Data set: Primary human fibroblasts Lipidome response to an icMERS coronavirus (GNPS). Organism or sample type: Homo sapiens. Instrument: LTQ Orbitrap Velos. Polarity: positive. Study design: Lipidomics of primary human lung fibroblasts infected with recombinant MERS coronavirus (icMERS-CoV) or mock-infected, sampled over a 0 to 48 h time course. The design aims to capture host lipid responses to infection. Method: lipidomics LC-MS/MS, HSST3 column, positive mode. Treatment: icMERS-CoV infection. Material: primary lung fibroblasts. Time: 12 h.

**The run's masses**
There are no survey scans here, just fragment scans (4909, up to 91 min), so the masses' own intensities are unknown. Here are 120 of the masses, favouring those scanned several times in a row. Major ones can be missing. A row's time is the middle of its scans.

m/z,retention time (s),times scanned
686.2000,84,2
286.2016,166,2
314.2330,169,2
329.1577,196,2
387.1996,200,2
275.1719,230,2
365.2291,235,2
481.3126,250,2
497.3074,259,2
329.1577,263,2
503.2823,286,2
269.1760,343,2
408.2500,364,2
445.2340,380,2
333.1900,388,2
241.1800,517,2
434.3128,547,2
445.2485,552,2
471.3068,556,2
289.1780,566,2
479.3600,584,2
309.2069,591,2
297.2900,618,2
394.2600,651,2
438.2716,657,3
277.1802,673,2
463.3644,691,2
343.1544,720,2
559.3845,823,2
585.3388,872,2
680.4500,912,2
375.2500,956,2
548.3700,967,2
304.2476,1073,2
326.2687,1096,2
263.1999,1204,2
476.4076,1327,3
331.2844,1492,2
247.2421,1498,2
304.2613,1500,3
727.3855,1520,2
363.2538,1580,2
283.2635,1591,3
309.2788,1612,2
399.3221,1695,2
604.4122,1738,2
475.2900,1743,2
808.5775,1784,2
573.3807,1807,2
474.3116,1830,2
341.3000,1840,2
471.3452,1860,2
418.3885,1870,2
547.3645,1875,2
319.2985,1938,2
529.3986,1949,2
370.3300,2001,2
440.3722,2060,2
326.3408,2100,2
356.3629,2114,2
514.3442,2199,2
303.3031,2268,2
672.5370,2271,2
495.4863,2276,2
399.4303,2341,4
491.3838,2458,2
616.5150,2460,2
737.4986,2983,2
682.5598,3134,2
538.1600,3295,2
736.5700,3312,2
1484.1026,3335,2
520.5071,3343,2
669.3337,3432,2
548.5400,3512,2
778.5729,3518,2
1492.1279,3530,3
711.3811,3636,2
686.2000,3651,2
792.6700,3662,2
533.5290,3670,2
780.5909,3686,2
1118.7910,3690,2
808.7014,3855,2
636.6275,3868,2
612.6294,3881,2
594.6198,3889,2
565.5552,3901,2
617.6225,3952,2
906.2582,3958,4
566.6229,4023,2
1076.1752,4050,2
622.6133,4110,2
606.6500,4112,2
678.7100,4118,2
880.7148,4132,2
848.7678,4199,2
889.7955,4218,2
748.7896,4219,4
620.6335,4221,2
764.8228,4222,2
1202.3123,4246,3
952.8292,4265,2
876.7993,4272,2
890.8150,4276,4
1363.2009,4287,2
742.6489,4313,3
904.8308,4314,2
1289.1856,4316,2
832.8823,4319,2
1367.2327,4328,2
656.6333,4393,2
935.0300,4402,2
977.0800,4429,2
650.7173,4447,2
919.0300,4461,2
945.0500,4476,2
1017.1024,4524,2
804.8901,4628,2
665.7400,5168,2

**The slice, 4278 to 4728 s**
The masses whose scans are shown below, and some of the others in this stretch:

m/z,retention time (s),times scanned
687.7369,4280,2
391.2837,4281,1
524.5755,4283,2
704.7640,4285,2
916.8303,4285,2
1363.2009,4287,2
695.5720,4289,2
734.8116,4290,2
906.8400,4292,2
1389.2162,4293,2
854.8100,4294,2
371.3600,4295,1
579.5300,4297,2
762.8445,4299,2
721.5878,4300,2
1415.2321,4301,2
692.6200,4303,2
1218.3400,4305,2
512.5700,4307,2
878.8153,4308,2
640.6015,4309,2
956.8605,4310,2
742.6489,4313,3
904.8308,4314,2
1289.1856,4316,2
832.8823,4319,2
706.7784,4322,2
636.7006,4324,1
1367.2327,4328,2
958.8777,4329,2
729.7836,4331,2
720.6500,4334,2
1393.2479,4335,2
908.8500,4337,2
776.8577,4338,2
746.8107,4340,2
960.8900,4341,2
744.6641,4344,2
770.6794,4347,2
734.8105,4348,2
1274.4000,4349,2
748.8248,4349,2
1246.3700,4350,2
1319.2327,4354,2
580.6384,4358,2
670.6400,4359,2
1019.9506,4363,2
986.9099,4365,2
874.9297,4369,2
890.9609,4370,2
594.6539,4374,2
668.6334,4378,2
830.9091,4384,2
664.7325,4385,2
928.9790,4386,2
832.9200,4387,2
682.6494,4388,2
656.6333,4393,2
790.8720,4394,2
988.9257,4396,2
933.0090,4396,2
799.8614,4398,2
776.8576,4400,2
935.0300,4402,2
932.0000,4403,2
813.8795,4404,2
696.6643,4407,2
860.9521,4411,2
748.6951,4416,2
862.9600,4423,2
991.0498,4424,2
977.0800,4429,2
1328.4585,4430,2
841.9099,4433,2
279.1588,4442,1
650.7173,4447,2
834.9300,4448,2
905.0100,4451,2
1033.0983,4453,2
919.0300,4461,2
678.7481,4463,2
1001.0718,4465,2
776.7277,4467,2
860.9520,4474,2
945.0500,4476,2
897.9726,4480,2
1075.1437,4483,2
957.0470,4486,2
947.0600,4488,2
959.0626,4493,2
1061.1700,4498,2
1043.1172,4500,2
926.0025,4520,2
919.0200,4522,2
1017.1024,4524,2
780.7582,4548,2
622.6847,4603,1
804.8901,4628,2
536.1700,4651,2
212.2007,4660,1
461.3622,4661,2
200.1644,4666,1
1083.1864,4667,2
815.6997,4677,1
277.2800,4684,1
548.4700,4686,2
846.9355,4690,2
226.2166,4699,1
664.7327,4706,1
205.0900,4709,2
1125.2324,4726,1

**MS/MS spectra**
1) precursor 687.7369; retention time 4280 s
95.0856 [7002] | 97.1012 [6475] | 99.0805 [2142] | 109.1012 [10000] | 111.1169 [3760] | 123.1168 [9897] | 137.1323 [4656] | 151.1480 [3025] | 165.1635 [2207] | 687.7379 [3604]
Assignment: Small ions: 151.1480 C11H19+, 137.1323 C10H17+, 123.1168 C9H15+, 111.1169 C8H15+, 109.1012 C8H13+, 97.1012 C7H13+, 95.0856 C7H11+. Candidate ion formulas, none certain: C48H95O+, score 0.31.

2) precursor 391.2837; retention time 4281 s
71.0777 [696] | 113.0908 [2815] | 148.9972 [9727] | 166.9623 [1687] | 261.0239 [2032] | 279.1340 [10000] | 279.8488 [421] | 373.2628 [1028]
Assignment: Likely siloxane background ion. A better scan would help confirm this. Estimated probability 0.93.

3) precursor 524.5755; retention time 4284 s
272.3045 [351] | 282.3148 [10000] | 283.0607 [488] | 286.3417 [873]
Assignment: Tentative composition C35H74NO+. Estimated probability 0.85.
Annotated peaks: 282.3148 C19H40N+

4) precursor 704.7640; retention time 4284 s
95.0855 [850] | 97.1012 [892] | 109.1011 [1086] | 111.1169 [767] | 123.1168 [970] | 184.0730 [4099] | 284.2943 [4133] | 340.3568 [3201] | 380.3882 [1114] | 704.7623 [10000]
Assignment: Small ions: 123.1168 C9H15+, 111.1169 C8H15+, 109.1011 C8H13+, 97.1012 C7H13+, 95.0855 C7H11+.

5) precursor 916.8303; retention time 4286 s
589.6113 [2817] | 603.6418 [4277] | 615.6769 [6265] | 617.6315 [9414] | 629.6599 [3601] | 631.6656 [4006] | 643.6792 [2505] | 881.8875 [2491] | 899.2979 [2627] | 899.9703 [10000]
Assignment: Tentative composition C58H110NO6+.

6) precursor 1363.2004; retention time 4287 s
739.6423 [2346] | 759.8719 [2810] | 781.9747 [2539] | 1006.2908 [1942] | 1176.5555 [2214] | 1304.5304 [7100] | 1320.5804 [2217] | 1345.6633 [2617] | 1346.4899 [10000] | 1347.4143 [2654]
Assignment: Composition C94H156NO4+; not identified further. This ion alone may not settle the call. Much of the strong signal is not assigned to this ion.

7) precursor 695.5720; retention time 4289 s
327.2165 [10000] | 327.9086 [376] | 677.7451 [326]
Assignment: Composition C47H76NaO2+; not identified further. A better scan would help confirm this. Much of the strong signal is not assigned to this ion.

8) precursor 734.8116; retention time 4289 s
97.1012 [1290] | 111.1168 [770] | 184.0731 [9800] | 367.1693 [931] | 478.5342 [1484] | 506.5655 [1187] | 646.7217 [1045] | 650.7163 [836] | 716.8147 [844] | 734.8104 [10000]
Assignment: Small ions: 111.1168 C8H15+, 97.1012 C7H13+.

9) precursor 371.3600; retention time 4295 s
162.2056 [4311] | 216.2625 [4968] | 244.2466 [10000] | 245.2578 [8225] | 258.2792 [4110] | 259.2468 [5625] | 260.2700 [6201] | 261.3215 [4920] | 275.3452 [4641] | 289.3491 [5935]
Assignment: Not annotated.

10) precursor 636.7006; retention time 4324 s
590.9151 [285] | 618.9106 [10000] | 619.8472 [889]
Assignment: Tentative composition C43H90NO+.

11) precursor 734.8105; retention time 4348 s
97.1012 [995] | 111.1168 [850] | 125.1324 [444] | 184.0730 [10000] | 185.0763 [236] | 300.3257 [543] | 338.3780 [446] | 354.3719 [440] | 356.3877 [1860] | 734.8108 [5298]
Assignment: Small ions: 111.1168 C8H15+, 97.1012 C7H13+.

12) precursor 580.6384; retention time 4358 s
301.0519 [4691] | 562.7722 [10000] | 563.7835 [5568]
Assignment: Composition C39H82NO+; not identified further. A better scan would help confirm this.

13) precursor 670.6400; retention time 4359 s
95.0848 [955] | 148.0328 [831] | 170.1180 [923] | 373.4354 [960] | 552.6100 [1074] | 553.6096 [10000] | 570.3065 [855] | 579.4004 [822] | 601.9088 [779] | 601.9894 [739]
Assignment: Likely inorganic or metal-containing ion. Estimated probability 0.80.

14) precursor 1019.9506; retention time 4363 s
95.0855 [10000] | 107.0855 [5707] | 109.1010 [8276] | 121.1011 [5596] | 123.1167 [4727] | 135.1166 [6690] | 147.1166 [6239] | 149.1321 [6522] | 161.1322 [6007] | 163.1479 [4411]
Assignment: Small ions: 123.1167 C9H15+, 121.1011 C9H13+, 109.1010 C8H13+, 107.0855 C8H11+, 95.0855 C7H11+.

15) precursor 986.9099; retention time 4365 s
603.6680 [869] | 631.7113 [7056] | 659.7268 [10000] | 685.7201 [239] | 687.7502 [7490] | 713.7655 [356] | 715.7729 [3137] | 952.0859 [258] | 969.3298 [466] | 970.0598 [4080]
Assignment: Tentative composition C63H120NO6+. Estimated probability 0.79.
Annotated peaks: 715.7729 C50H99O+; 631.7113 C45H91+

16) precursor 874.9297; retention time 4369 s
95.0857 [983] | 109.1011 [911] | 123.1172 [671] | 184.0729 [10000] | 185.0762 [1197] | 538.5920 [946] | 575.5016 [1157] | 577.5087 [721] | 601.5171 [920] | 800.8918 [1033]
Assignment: Small ions: 123.1172 C9H15+, 109.1011 C8H13+, 95.0857 C7H11+.

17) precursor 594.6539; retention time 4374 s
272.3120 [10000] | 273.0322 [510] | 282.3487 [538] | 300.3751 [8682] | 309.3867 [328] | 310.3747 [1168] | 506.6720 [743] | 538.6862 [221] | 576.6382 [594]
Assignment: Composition C40H84NO+; not identified further. A better scan would help confirm this. Much of the strong signal is not assigned to this ion.

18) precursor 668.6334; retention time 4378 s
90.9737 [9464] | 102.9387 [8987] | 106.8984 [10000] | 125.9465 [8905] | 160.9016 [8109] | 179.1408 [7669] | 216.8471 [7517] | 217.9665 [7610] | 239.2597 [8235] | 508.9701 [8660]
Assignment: Tentative composition C45H82NO2+. A better scan would help confirm this.

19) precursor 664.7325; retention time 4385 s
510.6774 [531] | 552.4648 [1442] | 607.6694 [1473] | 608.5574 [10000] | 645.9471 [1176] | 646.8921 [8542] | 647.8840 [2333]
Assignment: Likely inorganic or metal-containing ion. Estimated probability 0.80.

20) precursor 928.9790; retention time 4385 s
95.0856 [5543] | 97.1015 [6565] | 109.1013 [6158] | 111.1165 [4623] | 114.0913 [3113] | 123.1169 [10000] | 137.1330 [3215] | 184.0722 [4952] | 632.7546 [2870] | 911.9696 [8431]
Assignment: Small ions: 137.1330 C10H17+, 123.1169 C9H15+, 111.1165 C8H15+, 109.1013 C8H13+, 97.1015 C7H13+, 95.0856 C7H11+.

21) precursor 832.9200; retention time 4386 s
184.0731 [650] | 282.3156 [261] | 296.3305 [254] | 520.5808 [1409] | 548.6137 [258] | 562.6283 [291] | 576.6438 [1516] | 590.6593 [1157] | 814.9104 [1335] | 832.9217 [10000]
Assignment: Mass differences fit H2O to 814.9104.

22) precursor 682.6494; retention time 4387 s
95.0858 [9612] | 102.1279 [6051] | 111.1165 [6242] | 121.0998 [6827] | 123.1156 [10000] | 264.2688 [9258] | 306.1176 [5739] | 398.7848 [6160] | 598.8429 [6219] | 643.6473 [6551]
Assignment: Tentative composition C46H84NO2+. Estimated probability 0.74.
Annotated peaks: 264.2688 C18H34N+; 123.1156 C9H15+; 121.0998 C9H13+; 111.1165 C8H15+; 95.0858 C7H11+

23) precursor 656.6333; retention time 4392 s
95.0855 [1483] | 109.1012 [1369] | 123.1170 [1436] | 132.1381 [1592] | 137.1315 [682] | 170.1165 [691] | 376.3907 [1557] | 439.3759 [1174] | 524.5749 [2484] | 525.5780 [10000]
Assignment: Tentative composition C44H82NO2+. A better scan would help confirm this.

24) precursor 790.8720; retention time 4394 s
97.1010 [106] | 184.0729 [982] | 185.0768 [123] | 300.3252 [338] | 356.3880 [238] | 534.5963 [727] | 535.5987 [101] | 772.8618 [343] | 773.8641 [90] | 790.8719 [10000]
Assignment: Mass differences fit H2O to 772.8618. Small ions: 97.1010 C7H13+.

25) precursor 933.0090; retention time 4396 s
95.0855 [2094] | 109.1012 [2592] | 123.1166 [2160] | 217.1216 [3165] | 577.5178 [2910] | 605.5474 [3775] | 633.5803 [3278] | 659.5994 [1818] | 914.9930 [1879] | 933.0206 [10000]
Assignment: Small ions: 109.1012 C8H13+, 95.0855 C7H11+.

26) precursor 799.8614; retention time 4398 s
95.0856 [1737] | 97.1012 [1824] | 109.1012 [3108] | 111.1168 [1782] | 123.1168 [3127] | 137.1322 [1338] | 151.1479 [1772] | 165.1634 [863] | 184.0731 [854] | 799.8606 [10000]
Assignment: Small ions: 123.1168 C9H15+, 111.1168 C8H15+, 109.1012 C8H13+, 97.1012 C7H13+, 95.0856 C7H11+.

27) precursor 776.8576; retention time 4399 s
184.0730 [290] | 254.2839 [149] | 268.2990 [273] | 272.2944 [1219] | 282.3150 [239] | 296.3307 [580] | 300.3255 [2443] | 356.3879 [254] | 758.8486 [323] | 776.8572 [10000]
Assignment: Mass differences fit H2O to 758.8486.

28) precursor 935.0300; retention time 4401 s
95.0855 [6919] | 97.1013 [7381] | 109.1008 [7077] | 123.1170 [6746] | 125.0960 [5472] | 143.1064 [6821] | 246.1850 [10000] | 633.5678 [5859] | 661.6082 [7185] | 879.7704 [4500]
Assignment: Small ions: 123.1170 C9H15+, 97.1013 C7H13+, 95.0855 C7H11+.

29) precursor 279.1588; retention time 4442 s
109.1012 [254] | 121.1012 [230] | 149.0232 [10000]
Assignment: [M+H]+ of C16H22O4; a weak lead is Dibutyl phthalate, CCCCOC(=O)c1ccccc1C(=O)OCCCC or something close to it. Estimated probability 0.52. Likely class: Benzene and substituted derivatives.
Annotated peaks: 149.0232 C8H5O3+

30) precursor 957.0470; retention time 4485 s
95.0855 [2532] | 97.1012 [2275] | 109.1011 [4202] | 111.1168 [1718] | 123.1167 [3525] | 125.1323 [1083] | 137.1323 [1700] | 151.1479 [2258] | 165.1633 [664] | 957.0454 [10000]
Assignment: Small ions: 137.1323 C10H17+, 125.1323 C9H17+, 123.1167 C9H15+, 111.1168 C8H15+, 109.1011 C8H13+, 97.1012 C7H13+, 95.0855 C7H11+.

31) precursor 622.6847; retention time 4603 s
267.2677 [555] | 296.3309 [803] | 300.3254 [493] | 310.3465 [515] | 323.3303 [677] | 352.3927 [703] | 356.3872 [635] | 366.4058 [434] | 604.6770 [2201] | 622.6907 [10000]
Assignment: Mass differences fit H2O to 604.6770. Candidate ion formulas, none certain: C42H88NO+, score 0.88. Top candidate: [M+H]+ of C42H87NO. If C42H88NO+: fragment formulas: 604.6770 C42H86N+, 356.3872 C23H50NO+, 352.3927 C24H50N+, 323.3303 C22H43O+, 310.3465 C21H44N+, 300.3254 C19H42NO+, 296.3309 C20H42N+, 267.2677 C18H35O+.

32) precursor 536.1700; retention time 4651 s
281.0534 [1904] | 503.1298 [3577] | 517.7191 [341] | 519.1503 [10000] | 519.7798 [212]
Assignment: Likely siloxane background ion. A better scan would help confirm this. Estimated probability 0.93.

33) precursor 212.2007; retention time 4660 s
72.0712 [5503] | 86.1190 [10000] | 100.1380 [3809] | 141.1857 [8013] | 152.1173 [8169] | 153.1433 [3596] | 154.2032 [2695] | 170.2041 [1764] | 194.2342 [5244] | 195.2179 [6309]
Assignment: Tentative composition C13H26NO+. A better scan would help confirm this. Much of the strong signal is not assigned to this ion.

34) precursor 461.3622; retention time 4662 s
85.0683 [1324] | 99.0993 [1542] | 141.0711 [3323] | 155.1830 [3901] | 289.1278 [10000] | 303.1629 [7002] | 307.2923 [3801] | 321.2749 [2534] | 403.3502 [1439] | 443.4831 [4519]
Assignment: Composition C29H49O4+; not identified further. A better scan would help confirm this. Much of the strong signal is not assigned to this ion.

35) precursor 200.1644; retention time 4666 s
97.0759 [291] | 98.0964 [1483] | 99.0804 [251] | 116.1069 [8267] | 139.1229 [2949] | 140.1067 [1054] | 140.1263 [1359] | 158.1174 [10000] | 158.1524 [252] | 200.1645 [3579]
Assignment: C11H22NO2+; most likely C11H21NO2 as [M+H]+. No structure assigned. Estimated probability 0.74.
Annotated peaks: 200.1645 C11H22NO2+ precursor; 158.1174 C8H16NO2+; 140.1067 C8H14NO+; 116.1069 C6H14NO+; 98.0964 C6H12N+

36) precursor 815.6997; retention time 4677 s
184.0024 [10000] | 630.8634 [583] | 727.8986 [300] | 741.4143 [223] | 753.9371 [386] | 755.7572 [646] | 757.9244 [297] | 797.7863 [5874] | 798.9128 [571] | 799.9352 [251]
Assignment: Tentative composition C47H96N2O6P+. A better scan would help confirm this.

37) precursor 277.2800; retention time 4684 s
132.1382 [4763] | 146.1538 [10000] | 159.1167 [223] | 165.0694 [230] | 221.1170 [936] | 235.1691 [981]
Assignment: Unknown.

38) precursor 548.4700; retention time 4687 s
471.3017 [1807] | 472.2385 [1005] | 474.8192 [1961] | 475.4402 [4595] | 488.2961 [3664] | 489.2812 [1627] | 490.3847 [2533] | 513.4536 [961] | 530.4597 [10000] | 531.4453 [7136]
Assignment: Tentative composition C34H62NO4+. A better scan would help confirm this. Estimated probability 0.71.
Annotated peaks: 531.4453 C34H59O4+; 530.4597 C34H60NO3+; 490.3847 C30H52NO4+

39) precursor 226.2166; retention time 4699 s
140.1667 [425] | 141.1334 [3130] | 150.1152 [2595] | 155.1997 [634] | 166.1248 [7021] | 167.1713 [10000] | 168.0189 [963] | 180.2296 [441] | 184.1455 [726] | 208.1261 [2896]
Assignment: Tentative composition C14H28NO+. A better scan would help confirm this. Much of the strong signal is not assigned to this ion.

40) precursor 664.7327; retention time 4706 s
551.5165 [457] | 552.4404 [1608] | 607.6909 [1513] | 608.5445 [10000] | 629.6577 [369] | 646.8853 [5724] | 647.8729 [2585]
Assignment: Likely inorganic or metal-containing ion. A better scan would help confirm this. Estimated probability 0.74.

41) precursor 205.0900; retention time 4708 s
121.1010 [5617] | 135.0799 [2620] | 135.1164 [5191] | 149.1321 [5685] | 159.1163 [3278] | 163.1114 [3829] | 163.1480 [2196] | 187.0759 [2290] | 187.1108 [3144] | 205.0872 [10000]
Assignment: Tentative composition C9H17O3S+. The call may need more than this one scan.

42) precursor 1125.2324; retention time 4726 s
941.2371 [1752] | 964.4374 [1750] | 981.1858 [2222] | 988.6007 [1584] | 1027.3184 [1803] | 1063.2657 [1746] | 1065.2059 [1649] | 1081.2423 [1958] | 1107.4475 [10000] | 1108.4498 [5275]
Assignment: Mass differences fit CO2 to 1081.2423, C2H4O2 to 1065.2059.

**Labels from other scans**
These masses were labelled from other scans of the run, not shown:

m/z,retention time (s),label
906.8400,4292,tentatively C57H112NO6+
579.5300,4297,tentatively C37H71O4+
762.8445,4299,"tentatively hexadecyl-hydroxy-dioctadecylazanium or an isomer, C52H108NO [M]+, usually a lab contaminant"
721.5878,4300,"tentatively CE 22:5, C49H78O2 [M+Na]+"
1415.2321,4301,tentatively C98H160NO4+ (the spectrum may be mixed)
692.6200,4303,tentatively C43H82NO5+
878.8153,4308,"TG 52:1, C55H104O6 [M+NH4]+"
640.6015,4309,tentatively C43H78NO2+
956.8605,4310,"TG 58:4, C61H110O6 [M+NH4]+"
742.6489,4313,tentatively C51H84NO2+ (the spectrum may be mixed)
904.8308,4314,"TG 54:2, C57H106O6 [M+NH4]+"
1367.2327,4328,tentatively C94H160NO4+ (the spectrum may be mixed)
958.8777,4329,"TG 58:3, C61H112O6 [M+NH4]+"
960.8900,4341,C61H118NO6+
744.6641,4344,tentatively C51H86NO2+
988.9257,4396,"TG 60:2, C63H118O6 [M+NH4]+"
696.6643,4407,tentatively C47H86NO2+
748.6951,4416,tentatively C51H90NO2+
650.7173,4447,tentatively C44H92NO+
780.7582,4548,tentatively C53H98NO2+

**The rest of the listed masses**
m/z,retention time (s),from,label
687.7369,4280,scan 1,no label
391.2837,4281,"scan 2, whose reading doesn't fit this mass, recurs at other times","no label (perhaps background, or a peak's tail)"
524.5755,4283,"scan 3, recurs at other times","tentatively C35H74NO+ (perhaps background, or a peak's tail)"
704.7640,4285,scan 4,no label
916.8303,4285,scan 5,tentatively C58H110NO6+
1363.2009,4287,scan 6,probably C94H156NO4+ (the spectrum may be mixed)
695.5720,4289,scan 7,probably C47H76NaO2+ (the spectrum may be mixed)
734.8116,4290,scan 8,no label
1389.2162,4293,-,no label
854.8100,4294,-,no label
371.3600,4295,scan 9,no label
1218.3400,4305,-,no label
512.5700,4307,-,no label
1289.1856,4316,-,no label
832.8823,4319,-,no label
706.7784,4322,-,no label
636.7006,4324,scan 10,tentatively C43H90NO+
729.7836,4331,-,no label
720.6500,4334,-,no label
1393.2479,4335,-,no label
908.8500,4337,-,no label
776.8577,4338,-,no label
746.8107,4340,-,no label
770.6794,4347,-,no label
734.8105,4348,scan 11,no label
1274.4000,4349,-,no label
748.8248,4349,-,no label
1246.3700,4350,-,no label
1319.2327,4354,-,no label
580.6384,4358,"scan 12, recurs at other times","probably C39H82NO+ (perhaps background, or a peak's tail)"
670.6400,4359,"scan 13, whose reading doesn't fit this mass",no label
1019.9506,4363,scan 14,no label
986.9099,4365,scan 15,tentatively C63H120NO6+
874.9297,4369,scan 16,no label
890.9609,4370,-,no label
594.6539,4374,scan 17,probably C40H84NO+ (the spectrum may be mixed)
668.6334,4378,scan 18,tentatively C45H82NO2+
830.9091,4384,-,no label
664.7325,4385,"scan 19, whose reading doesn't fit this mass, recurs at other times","no label (perhaps background, or a peak's tail)"
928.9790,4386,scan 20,no label
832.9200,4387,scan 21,no label
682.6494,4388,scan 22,tentatively C46H84NO2+
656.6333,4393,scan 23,tentatively C44H82NO2+
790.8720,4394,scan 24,no label
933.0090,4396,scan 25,no label
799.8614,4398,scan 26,no label
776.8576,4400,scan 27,no label
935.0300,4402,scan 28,no label
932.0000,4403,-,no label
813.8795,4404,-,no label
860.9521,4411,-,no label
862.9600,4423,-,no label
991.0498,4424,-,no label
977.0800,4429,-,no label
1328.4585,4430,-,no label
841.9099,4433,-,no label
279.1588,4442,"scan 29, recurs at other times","tentatively Dibutyl phthalate or an isomer, C16H22O4 [M+H]+, usually a lab contaminant (perhaps background, or a peak's tail)"
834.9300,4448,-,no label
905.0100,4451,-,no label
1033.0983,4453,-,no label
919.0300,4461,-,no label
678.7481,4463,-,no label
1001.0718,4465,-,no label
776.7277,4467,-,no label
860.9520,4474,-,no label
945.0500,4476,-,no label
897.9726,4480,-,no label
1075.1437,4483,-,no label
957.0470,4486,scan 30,no label
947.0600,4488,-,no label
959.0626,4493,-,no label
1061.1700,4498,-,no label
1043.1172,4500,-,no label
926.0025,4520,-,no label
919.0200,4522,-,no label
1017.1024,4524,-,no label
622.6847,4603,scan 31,no label
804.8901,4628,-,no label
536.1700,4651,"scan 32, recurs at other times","probably a siloxane background ion (perhaps background, or a peak's tail)"
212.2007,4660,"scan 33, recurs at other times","tentatively C13H26NO+ (the spectrum may be mixed) (perhaps background, or a peak's tail)"
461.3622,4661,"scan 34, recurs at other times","probably C29H49O4+ (the spectrum may be mixed) (perhaps background, or a peak's tail)"
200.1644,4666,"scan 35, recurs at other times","probably C11H21NO2 [M+H]+ (perhaps background, or a peak's tail)"
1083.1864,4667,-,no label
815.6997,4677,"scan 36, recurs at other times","tentatively C47H96N2O6P+ (perhaps background, or a peak's tail)"
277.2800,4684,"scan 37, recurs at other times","no label (perhaps background, or a peak's tail)"
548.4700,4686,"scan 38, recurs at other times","tentatively C34H62NO4+ (perhaps background, or a peak's tail)"
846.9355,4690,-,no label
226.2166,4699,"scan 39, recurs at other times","tentatively C14H28NO+ (the spectrum may be mixed) (perhaps background, or a peak's tail)"
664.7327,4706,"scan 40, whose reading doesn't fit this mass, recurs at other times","no label (perhaps background, or a peak's tail)"
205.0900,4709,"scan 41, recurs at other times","tentatively C9H17O3S+ (perhaps background, or a peak's tail)"
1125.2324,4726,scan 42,no label